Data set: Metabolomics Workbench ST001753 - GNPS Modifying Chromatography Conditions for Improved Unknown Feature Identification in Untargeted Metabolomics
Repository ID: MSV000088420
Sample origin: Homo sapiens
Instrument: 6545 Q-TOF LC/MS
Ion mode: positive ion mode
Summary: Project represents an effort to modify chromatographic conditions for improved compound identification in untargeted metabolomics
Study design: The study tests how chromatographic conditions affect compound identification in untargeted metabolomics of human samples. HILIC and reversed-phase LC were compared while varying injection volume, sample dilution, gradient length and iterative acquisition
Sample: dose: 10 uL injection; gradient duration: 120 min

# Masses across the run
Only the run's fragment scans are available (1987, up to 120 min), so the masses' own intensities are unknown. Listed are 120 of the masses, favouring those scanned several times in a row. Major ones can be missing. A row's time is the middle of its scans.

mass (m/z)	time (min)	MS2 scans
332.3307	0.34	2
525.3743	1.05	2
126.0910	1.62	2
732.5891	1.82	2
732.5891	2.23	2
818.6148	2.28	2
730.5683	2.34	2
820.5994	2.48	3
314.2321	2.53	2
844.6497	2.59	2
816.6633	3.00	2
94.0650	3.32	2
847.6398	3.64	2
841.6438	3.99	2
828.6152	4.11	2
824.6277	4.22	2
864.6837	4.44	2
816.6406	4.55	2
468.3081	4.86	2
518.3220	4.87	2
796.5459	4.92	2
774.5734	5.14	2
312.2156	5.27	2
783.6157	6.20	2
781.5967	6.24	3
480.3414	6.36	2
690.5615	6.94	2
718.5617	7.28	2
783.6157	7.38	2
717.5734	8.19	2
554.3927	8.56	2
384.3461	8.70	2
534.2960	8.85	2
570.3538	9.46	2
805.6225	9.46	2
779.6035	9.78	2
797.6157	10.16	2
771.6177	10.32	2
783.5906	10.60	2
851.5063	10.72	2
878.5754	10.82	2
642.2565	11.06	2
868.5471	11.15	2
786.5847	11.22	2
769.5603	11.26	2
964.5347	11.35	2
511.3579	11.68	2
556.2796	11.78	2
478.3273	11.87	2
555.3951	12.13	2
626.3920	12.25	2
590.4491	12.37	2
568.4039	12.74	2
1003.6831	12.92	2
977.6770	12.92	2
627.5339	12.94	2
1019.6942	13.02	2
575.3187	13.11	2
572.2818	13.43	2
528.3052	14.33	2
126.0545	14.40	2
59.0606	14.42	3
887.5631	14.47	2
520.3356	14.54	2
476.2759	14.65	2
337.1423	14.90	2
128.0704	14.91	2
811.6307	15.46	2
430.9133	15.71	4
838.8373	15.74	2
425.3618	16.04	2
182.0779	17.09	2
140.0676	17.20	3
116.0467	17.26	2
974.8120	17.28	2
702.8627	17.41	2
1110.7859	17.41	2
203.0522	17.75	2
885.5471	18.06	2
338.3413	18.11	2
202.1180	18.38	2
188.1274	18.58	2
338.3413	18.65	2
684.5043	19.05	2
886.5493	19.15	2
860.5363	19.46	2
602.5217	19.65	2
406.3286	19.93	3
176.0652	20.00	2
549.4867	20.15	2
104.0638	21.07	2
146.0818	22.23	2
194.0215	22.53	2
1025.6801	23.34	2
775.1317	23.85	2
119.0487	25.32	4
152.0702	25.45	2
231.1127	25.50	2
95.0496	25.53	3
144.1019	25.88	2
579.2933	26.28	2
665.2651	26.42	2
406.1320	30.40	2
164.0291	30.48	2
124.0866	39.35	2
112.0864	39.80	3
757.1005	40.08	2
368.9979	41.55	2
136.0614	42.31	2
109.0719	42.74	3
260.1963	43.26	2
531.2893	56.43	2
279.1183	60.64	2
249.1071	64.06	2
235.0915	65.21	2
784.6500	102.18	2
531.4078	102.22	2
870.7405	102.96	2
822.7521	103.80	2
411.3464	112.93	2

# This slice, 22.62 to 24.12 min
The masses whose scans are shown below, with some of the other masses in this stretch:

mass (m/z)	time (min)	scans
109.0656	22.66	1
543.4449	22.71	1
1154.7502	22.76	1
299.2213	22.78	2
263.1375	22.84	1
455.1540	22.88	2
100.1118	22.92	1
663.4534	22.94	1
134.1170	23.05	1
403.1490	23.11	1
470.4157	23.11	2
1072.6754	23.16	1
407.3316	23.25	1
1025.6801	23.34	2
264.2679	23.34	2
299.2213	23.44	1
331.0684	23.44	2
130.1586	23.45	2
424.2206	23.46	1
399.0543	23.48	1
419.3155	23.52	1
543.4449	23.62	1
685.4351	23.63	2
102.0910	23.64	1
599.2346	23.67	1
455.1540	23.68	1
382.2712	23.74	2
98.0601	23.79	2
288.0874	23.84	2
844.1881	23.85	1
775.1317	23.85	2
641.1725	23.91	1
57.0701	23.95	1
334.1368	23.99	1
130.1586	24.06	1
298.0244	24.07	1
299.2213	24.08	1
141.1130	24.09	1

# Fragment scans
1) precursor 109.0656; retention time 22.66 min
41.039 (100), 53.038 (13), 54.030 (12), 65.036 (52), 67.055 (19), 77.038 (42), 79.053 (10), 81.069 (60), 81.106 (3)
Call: Neutral losses: C2H2O to 67.055. Low-mass fragments fit 67.055 C5H7+, 41.039 C3H5+.

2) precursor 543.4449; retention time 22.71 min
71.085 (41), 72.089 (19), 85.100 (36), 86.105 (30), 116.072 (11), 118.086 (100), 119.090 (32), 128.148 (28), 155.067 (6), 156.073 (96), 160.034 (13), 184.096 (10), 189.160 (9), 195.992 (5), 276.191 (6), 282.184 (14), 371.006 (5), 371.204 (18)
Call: Low-mass fragments fit 118.086 C5H12NO2+, 71.085 C5H11+.

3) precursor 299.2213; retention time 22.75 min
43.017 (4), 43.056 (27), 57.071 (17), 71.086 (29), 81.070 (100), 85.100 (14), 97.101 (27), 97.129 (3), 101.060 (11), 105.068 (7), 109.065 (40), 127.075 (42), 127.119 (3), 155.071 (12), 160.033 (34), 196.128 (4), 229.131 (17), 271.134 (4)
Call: Likely formula C17H30O4 ([M+H]+, ion C17H31O4+). (p = 0.95).
Structure candidates for C17H30O4 [M+H]+, most likely first: 2-(7-methyloctoxycarbonyl)cyclohexane-1-carboxylic acid, CC(C)CCCCCCOC(=O)C1CCCCC1C(=O)O (in silico) 7%; Mono-isononyl-cyclohexane-1,2-dicarboxylate, CCCCC(C)CCCOC(=O)C1CCCCC1C(=O)O 5%; other 88%
Peak assignments: m/z 155.071 C8H11O3+; m/z 127.075 C7H11O2+; m/z 109.065 C7H9O+; m/z 101.060 C5H9O2+; m/z 97.101 C7H13+; m/z 85.100 C6H13+; m/z 81.070 C6H9+; m/z 71.086 C5H11+

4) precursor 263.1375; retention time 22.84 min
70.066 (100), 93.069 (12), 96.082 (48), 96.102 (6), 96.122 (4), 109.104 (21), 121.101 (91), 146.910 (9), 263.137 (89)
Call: Low-mass fragments fit 121.101 C9H13+, 96.082 C6H10N+.

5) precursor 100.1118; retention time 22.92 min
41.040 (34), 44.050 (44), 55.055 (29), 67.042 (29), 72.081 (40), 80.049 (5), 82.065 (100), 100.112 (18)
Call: Likely formula C6H13N ([M+H]+, ion C6H14N+). Much of the strong signal is not assigned to this ion.

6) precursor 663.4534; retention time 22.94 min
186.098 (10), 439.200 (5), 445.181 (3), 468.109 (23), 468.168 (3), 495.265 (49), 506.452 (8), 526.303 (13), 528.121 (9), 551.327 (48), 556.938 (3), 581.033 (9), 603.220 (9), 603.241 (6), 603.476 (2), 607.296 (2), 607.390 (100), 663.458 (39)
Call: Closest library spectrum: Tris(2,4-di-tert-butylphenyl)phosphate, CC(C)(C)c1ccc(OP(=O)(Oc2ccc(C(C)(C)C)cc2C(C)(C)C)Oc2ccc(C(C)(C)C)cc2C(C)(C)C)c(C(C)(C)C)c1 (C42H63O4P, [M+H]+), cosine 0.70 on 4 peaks; too weak to name it. Neutral losses: C4H8 to 607.390.

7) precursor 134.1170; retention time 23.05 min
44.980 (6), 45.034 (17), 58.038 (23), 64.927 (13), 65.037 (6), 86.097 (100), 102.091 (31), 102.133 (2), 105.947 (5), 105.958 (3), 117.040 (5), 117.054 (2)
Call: Likely formula C6H15NO2 ([M+H]+, ion C6H16NO2+). (p = 0.94).
Peak assignments: m/z 102.091 C5H12NO+; m/z 86.097 C5H12N+; m/z 45.034 C2H5O+

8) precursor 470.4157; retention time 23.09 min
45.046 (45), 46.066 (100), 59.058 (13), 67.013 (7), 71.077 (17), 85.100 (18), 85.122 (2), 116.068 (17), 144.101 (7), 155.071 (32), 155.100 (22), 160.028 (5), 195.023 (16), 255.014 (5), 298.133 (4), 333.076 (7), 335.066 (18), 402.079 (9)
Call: Low-mass fragments fit 155.071 C8H11O3+, 85.100 C6H13+, 46.066 C2H8N+.

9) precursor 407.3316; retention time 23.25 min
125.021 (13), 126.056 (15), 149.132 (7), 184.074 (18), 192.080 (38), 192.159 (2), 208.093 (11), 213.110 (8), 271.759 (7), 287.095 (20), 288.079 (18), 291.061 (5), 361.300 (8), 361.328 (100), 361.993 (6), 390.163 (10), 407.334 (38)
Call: Neutral losses: CH2O2 to 361.328. Low-mass fragments fit 149.132 C11H17+, 126.056 C6H8NO2+.

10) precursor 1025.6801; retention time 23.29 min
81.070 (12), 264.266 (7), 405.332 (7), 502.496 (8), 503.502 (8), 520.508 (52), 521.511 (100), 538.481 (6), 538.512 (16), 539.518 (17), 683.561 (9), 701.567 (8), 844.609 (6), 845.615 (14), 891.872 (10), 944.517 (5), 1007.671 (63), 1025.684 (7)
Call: Neutral losses: H2O to 1007.671, C6H12O6 to 845.615. Low-mass fragments fit 81.070 C6H9+.

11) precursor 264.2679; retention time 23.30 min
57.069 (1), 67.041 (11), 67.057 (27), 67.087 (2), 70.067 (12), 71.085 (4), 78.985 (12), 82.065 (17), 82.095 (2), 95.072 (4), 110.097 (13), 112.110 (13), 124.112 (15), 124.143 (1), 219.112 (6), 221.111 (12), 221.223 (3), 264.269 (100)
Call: Ion formula probably C18H34N+.

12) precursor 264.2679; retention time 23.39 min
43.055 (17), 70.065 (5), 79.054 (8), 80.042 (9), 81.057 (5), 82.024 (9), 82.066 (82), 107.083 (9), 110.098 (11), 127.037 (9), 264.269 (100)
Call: The ion is C18H34N+. (p = 0.93).
Peak assignments: m/z 264.269 precursor; m/z 82.066 C5H8N+; m/z 79.054 C6H7+; m/z 70.065 C4H8N+; m/z 43.055 C3H7+

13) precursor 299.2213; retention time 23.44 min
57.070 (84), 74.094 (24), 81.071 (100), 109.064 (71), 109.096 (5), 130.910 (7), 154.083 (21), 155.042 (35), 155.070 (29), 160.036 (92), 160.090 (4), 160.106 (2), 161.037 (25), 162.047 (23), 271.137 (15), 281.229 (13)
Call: Ion formula probably C17H31O4+. (p = 0.52).
Structure candidates for C17H30O4 [M+H]+, most likely first: 1-O-ethyl 2-O-(5-methylhexyl) cyclohexane-1,2-dicarboxylate, CCOC(=O)C1CCCCC1C(=O)OCCCCC(C)C 4%; Mono-isononyl-cyclohexane-1,2-dicarboxylate, CCCCC(C)CCCOC(=O)C1CCCCC1C(=O)O 4%; 2-(7-methyloctoxycarbonyl)cyclohexane-1-carboxylic acid, CC(C)CCCCCCOC(=O)C1CCCCC1C(=O)O (in silico) 3%; other 89%
Peak assignments: m/z 155.070 C8H11O3+; m/z 109.064 C7H9O+; m/z 81.071 C6H9+; m/z 57.070 C4H9+

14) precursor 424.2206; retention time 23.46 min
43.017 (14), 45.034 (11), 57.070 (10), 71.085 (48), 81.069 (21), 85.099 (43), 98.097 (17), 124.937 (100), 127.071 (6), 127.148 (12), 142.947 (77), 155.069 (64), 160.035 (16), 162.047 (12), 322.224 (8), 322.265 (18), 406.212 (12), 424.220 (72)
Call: Neutral losses: H2O to 406.212. Low-mass fragments fit 127.148 C9H19+, 98.097 C6H12N+, 71.085 C5H11+, 57.070 C4H9+, 45.034 C2H5O+, 43.017 C2H3O+.

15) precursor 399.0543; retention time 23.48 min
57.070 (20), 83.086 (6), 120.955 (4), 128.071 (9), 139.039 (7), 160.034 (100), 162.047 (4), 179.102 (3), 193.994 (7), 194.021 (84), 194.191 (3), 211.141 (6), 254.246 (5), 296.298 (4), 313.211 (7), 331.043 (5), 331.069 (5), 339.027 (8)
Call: Low-mass fragments fit 83.086 C6H11+, 57.070 C4H9+.

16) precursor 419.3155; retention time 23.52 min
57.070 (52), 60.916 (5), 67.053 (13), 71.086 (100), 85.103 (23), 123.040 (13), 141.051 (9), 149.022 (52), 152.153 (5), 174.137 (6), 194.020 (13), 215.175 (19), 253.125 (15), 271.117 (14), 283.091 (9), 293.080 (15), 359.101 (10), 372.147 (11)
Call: Low-mass fragments fit 71.086 C5H11+, 57.070 C4H9+.

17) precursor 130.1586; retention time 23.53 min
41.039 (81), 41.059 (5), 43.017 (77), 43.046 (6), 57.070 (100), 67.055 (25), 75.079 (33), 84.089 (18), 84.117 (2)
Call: The ion is C8H20N+. (p = 1.00). Class: Organonitrogen compounds.
Peak assignments: m/z 57.070 C4H9+; m/z 41.039 C3H5+

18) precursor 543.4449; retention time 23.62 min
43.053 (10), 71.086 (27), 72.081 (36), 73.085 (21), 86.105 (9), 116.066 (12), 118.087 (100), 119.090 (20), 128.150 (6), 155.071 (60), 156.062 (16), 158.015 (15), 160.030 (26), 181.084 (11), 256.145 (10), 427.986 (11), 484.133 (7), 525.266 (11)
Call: Low-mass fragments fit 155.071 C8H11O3+, 118.087 C5H12NO2+, 72.081 C4H10N+, 71.086 C5H11+, 43.053 C3H7+.

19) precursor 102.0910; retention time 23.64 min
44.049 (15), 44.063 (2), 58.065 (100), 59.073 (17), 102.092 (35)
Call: [M]+ of C5H12NO; probably Glycine betaine aldehyde, C[N+](C)(C)CC=O or a near isomer. (p = 0.80).
Structure candidates for C5H12NO [M]+, most likely first: Glycine betaine aldehyde, C[N+](C)(C)CC=O 50%; other 50%
Peak assignments: m/z 102.092 precursor; m/z 58.065 C3H8N+; m/z 44.049 C2H6N+

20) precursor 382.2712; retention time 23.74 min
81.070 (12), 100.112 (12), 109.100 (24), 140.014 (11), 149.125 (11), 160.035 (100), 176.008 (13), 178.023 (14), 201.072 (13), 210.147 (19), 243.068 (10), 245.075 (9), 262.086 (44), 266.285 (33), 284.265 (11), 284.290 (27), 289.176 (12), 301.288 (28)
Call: Ion formula probably C18H41NO5P+.

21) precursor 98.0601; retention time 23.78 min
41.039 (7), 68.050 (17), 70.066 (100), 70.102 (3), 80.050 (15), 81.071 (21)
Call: The ion is C5H8NO+. (p = 0.99).
Peak assignments: m/z 80.050 C5H6N+; m/z 70.066 C4H8N+; m/z 68.050 C4H6N+; m/z 41.039 C3H5+

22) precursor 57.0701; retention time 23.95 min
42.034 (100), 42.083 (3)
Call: The ion is C4H9+. May be an in-source fragment. Much of the strong signal is not assigned to this ion.

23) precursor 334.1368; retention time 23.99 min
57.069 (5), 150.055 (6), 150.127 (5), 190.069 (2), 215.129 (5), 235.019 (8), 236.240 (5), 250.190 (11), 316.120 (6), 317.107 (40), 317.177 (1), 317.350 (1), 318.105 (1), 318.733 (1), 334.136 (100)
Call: Low-mass fragments fit 150.127 C10H16N+, 57.069 C4H9+.

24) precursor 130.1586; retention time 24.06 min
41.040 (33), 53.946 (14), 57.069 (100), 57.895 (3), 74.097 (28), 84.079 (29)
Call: The ion is C8H20N+. (p = 1.00).
Peak assignments: m/z 74.097 C4H12N+; m/z 57.069 C4H9+; m/z 41.040 C3H5+

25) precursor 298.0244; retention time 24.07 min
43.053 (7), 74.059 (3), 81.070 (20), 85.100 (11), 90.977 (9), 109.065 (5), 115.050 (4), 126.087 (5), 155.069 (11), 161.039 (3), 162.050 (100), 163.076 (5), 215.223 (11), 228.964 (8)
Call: Low-mass fragments fit 81.070 C6H9+, 43.053 C3H7+.

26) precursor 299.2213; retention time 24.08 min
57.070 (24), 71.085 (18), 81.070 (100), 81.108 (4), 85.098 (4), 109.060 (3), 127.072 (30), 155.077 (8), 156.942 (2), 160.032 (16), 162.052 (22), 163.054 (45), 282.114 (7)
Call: Likely formula C17H30O4 ([M+H]+, ion C17H31O4+). This scan alone may not settle the call. (p = 0.87).
Structure candidates for C17H30O4 [M+H]+, most likely first: 2-(7-methyloctoxycarbonyl)cyclohexane-1-carboxylic acid, CC(C)CCCCCCOC(=O)C1CCCCC1C(=O)O (in silico) 6%; Mono-isononyl-cyclohexane-1,2-dicarboxylate, CCCCC(C)CCCOC(=O)C1CCCCC1C(=O)O 4%; other 90%
Peak assignments: m/z 81.070 C6H9+; m/z 71.085 C5H11+; m/z 57.070 C4H9+

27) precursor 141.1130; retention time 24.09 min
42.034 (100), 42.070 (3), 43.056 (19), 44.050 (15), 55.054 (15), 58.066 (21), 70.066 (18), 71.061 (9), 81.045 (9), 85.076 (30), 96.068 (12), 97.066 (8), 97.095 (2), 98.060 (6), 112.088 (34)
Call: Formula C6H12N4, ion [M+H]+. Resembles Methenamine (C1N2CN3CN1CN(C2)C3) but not peak for peak; possibly an isomer.
Peak assignments: m/z 112.088 C5H10N3+; m/z 85.076 C4H9N2+; m/z 58.066 C3H8N+; m/z 44.050 C2H6N+; m/z 42.034 C2H4N+

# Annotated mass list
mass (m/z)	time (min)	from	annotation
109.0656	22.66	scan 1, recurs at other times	unknown (perhaps background, or a peak's tail)
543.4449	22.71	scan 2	unknown
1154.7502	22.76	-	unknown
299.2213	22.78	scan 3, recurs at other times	probably C17H30O4 [M+H]+ (perhaps background, or a peak's tail)
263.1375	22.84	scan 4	unknown
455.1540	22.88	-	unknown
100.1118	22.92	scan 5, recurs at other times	probably C6H13N [M+H]+ (the spectrum may be mixed) (perhaps background, or a peak's tail)
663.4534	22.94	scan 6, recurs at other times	unknown (perhaps background, or a peak's tail)
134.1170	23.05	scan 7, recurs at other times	probably C6H15NO2 [M+H]+ (perhaps background, or a peak's tail)
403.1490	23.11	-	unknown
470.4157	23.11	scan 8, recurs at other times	unknown (perhaps background, or a peak's tail)
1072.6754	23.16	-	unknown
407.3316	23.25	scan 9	unknown
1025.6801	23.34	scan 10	unknown
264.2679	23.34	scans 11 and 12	tentatively C18H34N+
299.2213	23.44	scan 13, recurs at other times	tentatively C17H31O4+ (perhaps background, or a peak's tail)
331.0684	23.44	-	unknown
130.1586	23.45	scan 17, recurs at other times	C8H20N+ (perhaps background, or a peak's tail)
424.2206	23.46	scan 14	unknown
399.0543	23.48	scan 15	unknown
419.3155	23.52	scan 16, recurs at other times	unknown (perhaps background, or a peak's tail)
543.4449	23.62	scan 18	unknown
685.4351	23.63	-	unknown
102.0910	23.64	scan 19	likely Glycine betaine aldehyde or an isomer, C5H12NO [M]+
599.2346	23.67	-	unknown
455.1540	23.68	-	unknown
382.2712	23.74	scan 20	tentatively C18H41NO5P+
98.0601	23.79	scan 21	C5H8NO+
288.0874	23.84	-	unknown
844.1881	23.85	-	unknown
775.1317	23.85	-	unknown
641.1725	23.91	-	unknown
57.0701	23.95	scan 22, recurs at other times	probably C4H9+ (the spectrum may be mixed) (perhaps background, or a peak's tail)
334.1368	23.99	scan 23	unknown
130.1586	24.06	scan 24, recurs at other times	C8H20N+ (perhaps background, or a peak's tail)
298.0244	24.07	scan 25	unknown
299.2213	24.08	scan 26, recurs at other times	probably C17H30O4 [M+H]+ (perhaps background, or a peak's tail)
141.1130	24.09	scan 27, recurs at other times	tentatively Methenamine or an isomer, C6H12N4 [M+H]+, usually a lab contaminant (perhaps background, or a peak's tail)